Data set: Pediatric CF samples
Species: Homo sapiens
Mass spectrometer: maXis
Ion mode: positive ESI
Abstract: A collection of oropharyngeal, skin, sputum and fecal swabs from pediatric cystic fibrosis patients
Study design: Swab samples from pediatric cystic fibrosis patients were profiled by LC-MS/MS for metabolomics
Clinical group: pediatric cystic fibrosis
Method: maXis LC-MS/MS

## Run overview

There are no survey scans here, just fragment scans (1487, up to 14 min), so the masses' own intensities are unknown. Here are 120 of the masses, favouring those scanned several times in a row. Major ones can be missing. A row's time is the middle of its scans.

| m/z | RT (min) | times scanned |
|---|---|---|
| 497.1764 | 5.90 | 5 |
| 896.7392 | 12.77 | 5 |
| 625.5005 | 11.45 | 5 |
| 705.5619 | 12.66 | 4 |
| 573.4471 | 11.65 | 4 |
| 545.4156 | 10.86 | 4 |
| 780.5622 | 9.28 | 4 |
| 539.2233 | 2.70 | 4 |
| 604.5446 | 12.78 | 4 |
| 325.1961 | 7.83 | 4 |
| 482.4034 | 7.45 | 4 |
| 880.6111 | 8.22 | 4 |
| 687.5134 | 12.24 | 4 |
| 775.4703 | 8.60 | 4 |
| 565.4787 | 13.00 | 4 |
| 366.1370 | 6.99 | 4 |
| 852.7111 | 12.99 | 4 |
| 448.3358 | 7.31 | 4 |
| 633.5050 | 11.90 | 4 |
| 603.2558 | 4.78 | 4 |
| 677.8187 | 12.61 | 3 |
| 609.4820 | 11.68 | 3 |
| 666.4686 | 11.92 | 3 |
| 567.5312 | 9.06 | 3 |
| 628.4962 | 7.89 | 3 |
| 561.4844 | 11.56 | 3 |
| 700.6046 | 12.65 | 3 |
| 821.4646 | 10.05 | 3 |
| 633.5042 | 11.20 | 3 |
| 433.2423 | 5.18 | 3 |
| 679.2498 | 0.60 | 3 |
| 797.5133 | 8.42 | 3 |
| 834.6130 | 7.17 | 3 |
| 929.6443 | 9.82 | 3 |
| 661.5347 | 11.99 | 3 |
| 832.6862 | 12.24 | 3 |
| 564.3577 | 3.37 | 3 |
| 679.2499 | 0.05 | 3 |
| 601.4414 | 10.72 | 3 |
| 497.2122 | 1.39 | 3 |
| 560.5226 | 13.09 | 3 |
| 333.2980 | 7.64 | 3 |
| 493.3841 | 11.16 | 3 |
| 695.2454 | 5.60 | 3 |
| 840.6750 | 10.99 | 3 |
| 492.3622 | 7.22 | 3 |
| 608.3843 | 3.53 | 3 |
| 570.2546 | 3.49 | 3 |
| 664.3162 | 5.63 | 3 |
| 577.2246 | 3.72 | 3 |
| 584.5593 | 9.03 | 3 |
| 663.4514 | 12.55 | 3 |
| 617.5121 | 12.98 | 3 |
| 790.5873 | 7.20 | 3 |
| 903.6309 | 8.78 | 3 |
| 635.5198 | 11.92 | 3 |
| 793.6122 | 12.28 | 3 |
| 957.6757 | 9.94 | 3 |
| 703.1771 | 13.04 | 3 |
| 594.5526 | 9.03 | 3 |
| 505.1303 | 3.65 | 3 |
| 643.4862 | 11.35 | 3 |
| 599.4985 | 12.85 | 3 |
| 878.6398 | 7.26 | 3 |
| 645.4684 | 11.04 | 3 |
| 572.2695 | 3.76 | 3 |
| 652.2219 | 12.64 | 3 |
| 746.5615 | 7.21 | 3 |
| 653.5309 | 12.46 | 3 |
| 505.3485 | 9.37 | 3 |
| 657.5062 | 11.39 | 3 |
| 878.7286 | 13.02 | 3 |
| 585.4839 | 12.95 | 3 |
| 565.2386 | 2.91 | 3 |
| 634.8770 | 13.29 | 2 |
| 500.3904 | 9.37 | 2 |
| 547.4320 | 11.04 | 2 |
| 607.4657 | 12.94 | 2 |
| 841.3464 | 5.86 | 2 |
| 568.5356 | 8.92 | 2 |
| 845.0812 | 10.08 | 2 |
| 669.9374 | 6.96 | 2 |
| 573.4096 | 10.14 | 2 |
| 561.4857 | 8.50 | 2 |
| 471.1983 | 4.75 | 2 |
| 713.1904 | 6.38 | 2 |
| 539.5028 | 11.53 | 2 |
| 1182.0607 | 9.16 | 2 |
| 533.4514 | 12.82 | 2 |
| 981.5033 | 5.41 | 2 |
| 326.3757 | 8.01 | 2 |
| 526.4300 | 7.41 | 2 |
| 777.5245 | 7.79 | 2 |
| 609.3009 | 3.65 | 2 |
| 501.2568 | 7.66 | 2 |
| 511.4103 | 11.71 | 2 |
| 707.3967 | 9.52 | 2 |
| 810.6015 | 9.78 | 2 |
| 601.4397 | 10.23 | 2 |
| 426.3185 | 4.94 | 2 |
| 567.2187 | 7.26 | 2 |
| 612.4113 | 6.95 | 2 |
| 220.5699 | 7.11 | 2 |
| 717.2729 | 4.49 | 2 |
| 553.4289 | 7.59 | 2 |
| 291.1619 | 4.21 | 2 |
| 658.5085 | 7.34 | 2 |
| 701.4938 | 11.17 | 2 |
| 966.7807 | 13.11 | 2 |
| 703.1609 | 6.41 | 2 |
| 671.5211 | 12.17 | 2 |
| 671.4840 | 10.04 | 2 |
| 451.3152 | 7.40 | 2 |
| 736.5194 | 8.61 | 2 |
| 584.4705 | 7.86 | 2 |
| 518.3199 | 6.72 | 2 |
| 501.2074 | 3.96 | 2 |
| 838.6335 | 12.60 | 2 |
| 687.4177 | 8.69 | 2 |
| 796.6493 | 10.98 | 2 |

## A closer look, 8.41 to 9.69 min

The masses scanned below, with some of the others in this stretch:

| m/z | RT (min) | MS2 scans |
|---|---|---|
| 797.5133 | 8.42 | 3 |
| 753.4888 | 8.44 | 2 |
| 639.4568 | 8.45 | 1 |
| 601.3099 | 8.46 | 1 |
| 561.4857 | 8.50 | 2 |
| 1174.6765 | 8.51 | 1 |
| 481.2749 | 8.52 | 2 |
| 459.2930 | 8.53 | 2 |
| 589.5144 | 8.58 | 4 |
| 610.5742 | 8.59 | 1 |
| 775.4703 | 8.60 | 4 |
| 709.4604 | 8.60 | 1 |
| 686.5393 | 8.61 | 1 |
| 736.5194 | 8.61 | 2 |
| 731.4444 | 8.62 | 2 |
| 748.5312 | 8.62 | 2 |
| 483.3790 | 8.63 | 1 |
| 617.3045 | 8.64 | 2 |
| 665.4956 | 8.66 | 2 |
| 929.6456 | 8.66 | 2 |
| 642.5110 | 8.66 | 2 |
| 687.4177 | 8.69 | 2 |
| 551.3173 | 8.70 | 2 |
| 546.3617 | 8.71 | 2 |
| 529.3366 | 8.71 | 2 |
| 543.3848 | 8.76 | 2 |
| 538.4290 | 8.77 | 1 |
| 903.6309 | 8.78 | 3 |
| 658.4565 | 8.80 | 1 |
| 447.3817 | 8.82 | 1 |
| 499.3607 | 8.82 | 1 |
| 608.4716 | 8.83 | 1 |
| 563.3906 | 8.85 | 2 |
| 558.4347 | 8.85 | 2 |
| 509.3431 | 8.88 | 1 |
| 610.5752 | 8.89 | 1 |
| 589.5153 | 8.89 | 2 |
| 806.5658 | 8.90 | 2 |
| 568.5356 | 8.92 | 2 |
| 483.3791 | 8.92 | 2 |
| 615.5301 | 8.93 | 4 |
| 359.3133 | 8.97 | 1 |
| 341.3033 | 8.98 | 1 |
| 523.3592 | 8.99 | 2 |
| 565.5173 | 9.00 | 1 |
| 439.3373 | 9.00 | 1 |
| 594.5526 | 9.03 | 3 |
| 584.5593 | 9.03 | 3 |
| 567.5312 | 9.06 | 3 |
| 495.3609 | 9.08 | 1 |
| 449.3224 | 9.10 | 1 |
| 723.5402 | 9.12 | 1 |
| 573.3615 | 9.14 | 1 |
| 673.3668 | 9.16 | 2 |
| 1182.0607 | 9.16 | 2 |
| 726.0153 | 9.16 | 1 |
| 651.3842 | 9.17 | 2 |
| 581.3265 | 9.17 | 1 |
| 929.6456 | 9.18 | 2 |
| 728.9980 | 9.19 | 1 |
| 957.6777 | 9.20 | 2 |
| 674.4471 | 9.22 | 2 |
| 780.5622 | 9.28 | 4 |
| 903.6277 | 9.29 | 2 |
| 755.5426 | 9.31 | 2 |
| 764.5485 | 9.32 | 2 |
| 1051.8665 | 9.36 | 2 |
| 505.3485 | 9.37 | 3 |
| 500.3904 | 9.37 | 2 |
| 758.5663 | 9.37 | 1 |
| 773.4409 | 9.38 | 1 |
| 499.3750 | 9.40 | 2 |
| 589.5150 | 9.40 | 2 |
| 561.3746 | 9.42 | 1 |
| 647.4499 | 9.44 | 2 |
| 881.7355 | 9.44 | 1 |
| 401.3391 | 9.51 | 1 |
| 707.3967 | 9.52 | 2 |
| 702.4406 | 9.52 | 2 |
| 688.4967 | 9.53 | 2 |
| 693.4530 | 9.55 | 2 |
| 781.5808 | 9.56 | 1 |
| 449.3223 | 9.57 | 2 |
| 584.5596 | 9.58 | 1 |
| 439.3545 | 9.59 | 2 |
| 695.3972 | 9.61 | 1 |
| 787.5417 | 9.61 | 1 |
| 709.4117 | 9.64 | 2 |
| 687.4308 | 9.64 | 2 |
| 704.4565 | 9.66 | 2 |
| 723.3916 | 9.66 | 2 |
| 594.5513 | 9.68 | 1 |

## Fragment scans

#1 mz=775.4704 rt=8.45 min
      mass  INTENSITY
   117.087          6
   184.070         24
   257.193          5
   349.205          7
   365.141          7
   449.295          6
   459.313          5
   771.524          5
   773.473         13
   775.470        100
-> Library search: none. Formula: undetermined.

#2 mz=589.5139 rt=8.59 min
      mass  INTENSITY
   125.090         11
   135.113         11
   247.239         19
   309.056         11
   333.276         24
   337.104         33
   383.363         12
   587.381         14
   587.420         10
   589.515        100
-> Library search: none. Formula: undetermined. By mass alone: 135.113 C5H15N2O2+.

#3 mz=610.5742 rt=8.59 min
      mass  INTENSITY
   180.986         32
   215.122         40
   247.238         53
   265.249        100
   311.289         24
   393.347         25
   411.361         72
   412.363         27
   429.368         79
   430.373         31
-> Best ion formula, uncertain: C38H76NO4+. Some main peaks are unassigned, so the spectrum may be mixed.

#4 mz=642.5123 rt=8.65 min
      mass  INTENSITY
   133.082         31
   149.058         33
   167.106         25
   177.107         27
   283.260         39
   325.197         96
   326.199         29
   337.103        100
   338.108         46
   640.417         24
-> Ion formula C33H72NO10+; adduct and structure open. A better scan would help confirm this.

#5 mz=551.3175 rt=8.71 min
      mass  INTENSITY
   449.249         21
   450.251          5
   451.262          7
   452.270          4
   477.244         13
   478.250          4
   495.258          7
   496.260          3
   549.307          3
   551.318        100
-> Ion C28H48NaO9+, likely [M+Na]+ of C28H48O9; structure open. Another ion of the same compound would help confirm this.

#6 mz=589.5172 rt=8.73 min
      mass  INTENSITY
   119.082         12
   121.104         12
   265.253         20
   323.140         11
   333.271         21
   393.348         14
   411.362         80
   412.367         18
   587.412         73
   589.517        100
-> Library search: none. Formula: undetermined.

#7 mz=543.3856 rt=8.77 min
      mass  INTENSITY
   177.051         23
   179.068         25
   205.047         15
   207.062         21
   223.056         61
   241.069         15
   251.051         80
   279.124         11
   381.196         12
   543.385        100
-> Best ion formula, uncertain: C28H56NaO8+. Another ion of the same compound would help confirm this.

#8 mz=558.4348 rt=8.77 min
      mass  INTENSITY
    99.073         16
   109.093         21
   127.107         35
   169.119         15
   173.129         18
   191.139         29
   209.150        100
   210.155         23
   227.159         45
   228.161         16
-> Best ion formula, uncertain: C31H60NO7+. A better scan would help confirm this. Some main peaks are unassigned, so the spectrum may be mixed.

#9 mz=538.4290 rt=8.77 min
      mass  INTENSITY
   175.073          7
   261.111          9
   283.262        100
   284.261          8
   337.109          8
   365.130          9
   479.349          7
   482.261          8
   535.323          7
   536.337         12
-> Tentatively CCCCCCCCCCCCCCCC(=O)OCCOCCOCCOCCOCCOCCO or a related isomer (C28H56O8, [M+NH4]+). Class: Fatty Acyls. A better scan would help confirm this.

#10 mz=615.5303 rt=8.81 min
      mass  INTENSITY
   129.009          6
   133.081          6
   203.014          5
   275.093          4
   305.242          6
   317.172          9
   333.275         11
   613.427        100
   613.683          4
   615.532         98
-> Best ion formula, uncertain: C38H72NaO4+. Another ion of the same compound would help confirm this.

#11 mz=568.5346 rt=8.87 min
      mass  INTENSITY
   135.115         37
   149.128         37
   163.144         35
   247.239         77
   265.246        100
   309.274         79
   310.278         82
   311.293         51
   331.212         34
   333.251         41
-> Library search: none. Formula: undetermined. By mass alone: 149.128 C6H17N2O2+.

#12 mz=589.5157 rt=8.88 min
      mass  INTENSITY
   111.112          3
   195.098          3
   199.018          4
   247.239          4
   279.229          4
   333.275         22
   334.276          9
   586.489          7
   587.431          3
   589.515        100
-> Ion formula C36H70NaO4+; adduct and structure open. Another ion of the same compound would help confirm this.

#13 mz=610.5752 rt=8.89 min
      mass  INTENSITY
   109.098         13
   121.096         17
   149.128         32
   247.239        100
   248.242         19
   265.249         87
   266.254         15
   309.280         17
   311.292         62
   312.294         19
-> Ion formula C38H76NO4+; adduct and structure open. Some main peaks are unassigned, so the spectrum may be mixed.

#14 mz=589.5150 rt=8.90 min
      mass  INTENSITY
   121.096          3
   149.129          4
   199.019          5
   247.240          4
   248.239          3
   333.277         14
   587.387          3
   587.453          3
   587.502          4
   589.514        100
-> Ion formula C36H70NaO4+; adduct and structure open. Another ion of the same compound would help confirm this.

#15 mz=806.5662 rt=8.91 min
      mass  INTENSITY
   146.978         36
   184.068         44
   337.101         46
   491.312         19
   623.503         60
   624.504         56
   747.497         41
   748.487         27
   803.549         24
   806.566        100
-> Ion C46H81NO8P+, likely [M+H]+ of C46H80NO8P; structure open.

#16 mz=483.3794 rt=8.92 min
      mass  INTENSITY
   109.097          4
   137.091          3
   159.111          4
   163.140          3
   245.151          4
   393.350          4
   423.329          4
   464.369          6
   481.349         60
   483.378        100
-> Best ion formula, uncertain: C30H52NaO3+. A better scan would help confirm this.

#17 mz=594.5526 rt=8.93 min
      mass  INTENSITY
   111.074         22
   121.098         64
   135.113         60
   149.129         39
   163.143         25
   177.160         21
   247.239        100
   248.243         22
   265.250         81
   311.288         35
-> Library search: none. Formula: undetermined. By mass alone: 163.143 C7H19N2O2+.

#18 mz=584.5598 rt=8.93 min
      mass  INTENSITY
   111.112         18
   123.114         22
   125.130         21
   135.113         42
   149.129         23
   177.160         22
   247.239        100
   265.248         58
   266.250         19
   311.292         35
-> Ion C36H74NO4+, likely [M+NH4]+ of C36H70O4; structure open. Some main peaks are unassigned, so the spectrum may be mixed.

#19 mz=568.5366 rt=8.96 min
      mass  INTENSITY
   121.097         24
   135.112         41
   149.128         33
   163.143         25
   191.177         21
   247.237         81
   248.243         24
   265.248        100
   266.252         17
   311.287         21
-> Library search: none. Formula: undetermined. By mass alone: 163.143 C7H19N2O2+, 149.128 C6H17N2O2+, 135.112 C5H15N2O2+.

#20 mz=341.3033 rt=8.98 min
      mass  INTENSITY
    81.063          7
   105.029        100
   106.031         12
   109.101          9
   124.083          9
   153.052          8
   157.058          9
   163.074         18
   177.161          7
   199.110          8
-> Best ion formula, uncertain: C21H41O3+. Another ion of the same compound would help confirm this. Some main peaks are unassigned, so the spectrum may be mixed.

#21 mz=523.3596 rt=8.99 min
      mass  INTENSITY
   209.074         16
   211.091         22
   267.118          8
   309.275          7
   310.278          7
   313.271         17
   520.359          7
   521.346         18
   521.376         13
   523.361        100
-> Best ion formula, uncertain: C28H52NaO7+. A better scan would help confirm this.

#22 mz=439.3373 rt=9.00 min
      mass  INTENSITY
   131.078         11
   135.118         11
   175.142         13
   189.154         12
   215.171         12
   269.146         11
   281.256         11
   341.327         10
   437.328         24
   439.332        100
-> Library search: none. Formula: undetermined.

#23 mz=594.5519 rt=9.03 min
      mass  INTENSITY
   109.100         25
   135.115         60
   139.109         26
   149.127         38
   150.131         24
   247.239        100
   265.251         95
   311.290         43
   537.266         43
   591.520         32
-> Best ion formula, uncertain: C38H73O4+. The selected precursor is its M+1 isotope peak.

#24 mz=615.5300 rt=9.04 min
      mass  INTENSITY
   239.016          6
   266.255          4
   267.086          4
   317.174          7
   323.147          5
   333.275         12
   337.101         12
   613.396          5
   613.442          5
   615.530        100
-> Best ion formula, uncertain: C38H72NaO4+.

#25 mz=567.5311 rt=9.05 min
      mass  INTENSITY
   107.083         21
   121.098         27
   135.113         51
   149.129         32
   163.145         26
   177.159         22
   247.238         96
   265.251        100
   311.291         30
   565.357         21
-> Comes out with scan 18, and together they fit one molecule, C36H70O4, as [M+NH4]+ there and [M+H]+ here. So this ion is probably C36H71O4+.

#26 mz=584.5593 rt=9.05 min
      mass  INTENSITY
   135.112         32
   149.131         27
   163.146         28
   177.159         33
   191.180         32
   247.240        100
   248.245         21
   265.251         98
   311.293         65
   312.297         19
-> Ion C36H74NO4+, likely [M+NH4]+ of C36H70O4; structure open.

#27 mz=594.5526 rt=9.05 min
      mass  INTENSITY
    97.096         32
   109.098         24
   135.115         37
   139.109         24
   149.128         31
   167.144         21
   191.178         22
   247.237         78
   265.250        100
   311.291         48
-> Best ion formula, uncertain: C38H73O4+. The selected precursor is its M+1 isotope peak.

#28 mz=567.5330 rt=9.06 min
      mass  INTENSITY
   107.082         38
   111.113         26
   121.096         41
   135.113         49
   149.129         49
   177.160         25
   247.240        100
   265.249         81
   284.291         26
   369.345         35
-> Comes out with scan 18, and together they fit one molecule, C36H70O4, as [M+NH4]+ there and [M+H]+ here. That would make the ion C36H71O4+.

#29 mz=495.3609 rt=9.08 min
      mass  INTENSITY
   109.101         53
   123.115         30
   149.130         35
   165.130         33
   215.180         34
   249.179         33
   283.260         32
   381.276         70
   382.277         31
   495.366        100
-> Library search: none. Formula: undetermined. By mass alone: 109.101 C8H13+.

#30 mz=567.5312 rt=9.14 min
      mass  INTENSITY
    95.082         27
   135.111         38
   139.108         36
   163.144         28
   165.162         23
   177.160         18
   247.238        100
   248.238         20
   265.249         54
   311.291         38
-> This mass peaks at the same time as that of scan 18, and together they fit one molecule, C36H70O4, as [M+NH4]+ there and [M+H]+ here. Without that clue: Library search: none. Formula: undetermined. By mass alone: 163.144 C7H19N2O2+.

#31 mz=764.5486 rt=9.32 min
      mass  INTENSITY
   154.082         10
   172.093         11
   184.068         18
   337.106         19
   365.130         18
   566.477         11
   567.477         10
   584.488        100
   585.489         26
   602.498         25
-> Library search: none. Formula: undetermined. Losses from the precursor: C6H10O5 to 602.498, C6H12O6 to 584.488.

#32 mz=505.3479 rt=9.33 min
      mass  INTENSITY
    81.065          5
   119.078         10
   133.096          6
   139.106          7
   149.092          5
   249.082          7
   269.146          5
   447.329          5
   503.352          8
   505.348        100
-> Best ion formula, uncertain: C28H50NaO6+. A better scan would help confirm this.

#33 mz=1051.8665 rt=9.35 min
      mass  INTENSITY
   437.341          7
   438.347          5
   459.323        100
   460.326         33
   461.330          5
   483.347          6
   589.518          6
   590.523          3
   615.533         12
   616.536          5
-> Best ion formula, uncertain: C70H115O6+.

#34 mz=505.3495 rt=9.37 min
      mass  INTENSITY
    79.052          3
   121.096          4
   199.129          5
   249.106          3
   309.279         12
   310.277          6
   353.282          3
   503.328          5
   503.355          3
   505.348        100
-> Best ion formula, uncertain: C28H50NaO6+. A better scan would help confirm this.

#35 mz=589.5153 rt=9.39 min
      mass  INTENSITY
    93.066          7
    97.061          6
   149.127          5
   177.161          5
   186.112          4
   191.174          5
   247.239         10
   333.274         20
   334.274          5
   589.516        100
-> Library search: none. Formula: undetermined.

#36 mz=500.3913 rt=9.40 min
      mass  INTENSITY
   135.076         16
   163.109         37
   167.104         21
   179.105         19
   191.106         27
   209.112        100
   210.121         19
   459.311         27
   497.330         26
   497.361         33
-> Best ion formula, uncertain: C28H54NO6+. A better scan would help confirm this.

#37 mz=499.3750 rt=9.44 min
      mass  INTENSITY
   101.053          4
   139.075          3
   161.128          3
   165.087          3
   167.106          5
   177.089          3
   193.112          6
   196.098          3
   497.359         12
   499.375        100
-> Best ion formula, uncertain: C30H52NaO4+.

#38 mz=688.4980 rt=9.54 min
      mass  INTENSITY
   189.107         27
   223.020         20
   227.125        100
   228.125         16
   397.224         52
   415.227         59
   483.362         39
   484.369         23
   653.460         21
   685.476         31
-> Ion formula C37H70NO10+; adduct and structure open. A better scan would help confirm this. Some main peaks are unassigned, so the spectrum may be mixed.

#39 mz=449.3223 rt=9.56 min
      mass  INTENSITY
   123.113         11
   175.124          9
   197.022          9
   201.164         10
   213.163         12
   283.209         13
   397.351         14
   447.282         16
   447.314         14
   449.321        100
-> Best ion formula, uncertain: C25H46NaO5+. Another ion of the same compound would help confirm this.

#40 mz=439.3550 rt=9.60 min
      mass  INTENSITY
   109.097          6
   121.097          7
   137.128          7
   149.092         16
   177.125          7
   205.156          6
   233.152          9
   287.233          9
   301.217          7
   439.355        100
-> Ion formula C30H47O2+; adduct and structure open. A better scan would help confirm this.

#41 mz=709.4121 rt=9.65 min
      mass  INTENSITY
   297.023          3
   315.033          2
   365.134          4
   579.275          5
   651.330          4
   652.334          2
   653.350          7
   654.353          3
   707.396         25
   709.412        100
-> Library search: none. Ranked ion formulas (unconfirmed): C36H62NaO12+ 0.10. Losses from the precursor: C4H8 to 653.350.

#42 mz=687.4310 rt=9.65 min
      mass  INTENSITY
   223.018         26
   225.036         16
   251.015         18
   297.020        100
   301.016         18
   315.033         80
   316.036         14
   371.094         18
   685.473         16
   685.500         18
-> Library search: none. Formula: undetermined.

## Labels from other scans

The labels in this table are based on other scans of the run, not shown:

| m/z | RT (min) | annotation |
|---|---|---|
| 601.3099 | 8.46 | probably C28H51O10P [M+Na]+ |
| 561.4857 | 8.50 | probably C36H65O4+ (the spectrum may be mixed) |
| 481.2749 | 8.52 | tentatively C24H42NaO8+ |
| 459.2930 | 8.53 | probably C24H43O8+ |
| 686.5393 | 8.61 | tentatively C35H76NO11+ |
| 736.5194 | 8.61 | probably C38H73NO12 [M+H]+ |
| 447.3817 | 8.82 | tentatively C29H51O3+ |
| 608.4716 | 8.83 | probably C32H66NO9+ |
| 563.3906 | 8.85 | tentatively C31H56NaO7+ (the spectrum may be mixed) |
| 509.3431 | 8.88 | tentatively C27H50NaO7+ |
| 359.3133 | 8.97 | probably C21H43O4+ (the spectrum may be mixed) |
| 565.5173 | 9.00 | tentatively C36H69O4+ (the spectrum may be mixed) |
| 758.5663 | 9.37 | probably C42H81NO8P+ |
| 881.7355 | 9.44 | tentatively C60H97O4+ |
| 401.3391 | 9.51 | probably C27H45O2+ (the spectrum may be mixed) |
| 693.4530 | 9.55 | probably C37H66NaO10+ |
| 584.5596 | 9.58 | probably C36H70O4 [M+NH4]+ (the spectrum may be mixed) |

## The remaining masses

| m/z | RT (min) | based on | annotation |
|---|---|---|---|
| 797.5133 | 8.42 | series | likely an ethoxylated polymer, one of a series with steps of C2H4O |
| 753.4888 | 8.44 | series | likely an ethoxylated polymer, one of a series with steps of C2H4O |
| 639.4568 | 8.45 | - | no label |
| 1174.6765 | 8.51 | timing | probably [2M+NH4]+ of the molecule that gives 601.3099 (C28H51O10P) |
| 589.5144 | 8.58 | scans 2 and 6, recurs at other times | no label (perhaps background, or a peak's tail) |
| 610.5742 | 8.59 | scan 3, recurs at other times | tentatively C38H76NO4+ (the spectrum may be mixed) (perhaps background, or a peak's tail) |
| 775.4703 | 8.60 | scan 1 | no label |
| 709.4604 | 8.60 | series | likely an ethoxylated polymer, one of a series with steps of C2H4O |
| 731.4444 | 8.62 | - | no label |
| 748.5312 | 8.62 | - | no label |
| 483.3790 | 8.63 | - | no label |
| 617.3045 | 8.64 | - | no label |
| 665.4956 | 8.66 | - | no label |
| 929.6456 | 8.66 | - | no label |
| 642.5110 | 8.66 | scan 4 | probably C33H72NO10+ |
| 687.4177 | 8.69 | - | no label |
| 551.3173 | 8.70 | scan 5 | probably C28H48O9 [M+Na]+ |
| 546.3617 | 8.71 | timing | probably [M+NH4]+ of the molecule that gives 551.3173 (C28H48O9) |
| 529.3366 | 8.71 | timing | probably [M+H]+ of the molecule that gives 551.3173 (C28H48O9) |
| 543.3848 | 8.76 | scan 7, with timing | probably [M+Na]+ of the molecule that gives 538.4290 (tentatively CCCCCCCCCCCCCCCC(=O)OCCOCCOCCOCCOCCOCCO or an isomer), usually a lab contaminant |
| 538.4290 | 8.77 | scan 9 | tentatively CCCCCCCCCCCCCCCC(=O)OCCOCCOCCOCCOCCOCCO or an isomer, C28H56O8 [M+NH4]+, usually a lab contaminant |
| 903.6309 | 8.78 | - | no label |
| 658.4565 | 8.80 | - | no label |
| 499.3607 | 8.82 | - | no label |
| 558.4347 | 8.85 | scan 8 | tentatively C31H60NO7+ (the spectrum may be mixed) |
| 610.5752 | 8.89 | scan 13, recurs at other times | probably C38H76NO4+ (the spectrum may be mixed) (perhaps background, or a peak's tail) |
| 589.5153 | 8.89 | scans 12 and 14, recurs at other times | probably C36H70NaO4+ (perhaps background, or a peak's tail) |
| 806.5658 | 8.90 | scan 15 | probably C46H80NO8P [M+H]+ |
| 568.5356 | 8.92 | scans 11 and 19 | no label |
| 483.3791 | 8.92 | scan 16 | tentatively C30H52NaO3+ |
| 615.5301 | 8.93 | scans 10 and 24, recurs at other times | tentatively C38H72NaO4+ (perhaps background, or a peak's tail) |
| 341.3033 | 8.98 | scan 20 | tentatively C21H41O3+ (the spectrum may be mixed) |
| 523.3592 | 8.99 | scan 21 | tentatively C28H52NaO7+ |
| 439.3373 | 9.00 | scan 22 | no label |
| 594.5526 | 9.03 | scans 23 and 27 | perhaps an isotope peak of C38H73O4+ |
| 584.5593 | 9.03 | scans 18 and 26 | probably C36H70O4 [M+NH4]+ (the spectrum may be mixed) |
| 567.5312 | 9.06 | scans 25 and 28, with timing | probably [M+H]+ of the molecule that gives 584.5593 (C36H70O4) |
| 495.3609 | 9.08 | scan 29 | no label |
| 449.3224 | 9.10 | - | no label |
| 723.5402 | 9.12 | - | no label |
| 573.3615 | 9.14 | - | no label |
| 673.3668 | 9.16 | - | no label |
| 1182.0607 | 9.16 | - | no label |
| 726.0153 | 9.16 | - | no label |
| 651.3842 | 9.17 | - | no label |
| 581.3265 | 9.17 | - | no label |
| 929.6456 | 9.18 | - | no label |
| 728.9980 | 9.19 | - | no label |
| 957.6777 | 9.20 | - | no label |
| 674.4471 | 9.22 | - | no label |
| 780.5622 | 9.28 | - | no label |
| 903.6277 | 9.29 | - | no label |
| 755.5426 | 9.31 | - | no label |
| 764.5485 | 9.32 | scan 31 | no label |
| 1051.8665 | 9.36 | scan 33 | tentatively C70H115O6+ |
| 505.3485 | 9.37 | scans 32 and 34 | tentatively C28H50NaO6+ |
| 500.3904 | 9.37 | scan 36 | tentatively C28H54NO6+ |
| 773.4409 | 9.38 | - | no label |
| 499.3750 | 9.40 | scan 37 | tentatively C30H52NaO4+ |
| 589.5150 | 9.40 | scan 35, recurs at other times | no label (perhaps background, or a peak's tail) |
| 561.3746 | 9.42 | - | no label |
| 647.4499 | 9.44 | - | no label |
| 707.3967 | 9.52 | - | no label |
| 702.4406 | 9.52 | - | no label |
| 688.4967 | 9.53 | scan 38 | probably C37H70NO10+ (the spectrum may be mixed) |
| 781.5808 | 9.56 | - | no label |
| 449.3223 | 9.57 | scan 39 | tentatively C25H46NaO5+ |
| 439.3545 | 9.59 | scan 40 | probably C30H47O2+ |
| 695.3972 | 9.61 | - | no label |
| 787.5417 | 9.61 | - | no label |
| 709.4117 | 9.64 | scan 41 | no label |
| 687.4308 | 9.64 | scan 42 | no label |
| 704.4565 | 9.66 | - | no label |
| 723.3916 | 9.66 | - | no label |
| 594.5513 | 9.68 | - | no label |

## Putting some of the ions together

- At 8.46 min, 2 masses probably come from one molecule, C28H51O10P: 601.3099 [M+Na]+ and 1174.6765 [2M+NH4]+.
- At 8.70 min, 3 masses probably come from one molecule, C28H48O9: 551.3173 [M+Na]+, 529.3366 [M+H]+ and 546.3617 [M+NH4]+.
- At 8.77 min, 2 masses probably come from one molecule, tentatively CCCCCCCCCCCCCCCC(=O)OCCOCCOCCOCCOCCOCCO or an isomer (C28H56O8), usually a lab contaminant: 538.4290 [M+NH4]+ and 543.3848 [M+Na]+.
- At 9.03 min, 2 masses probably come from one molecule, C36H70O4: 584.5593 [M+NH4]+ and 567.5312 [M+H]+.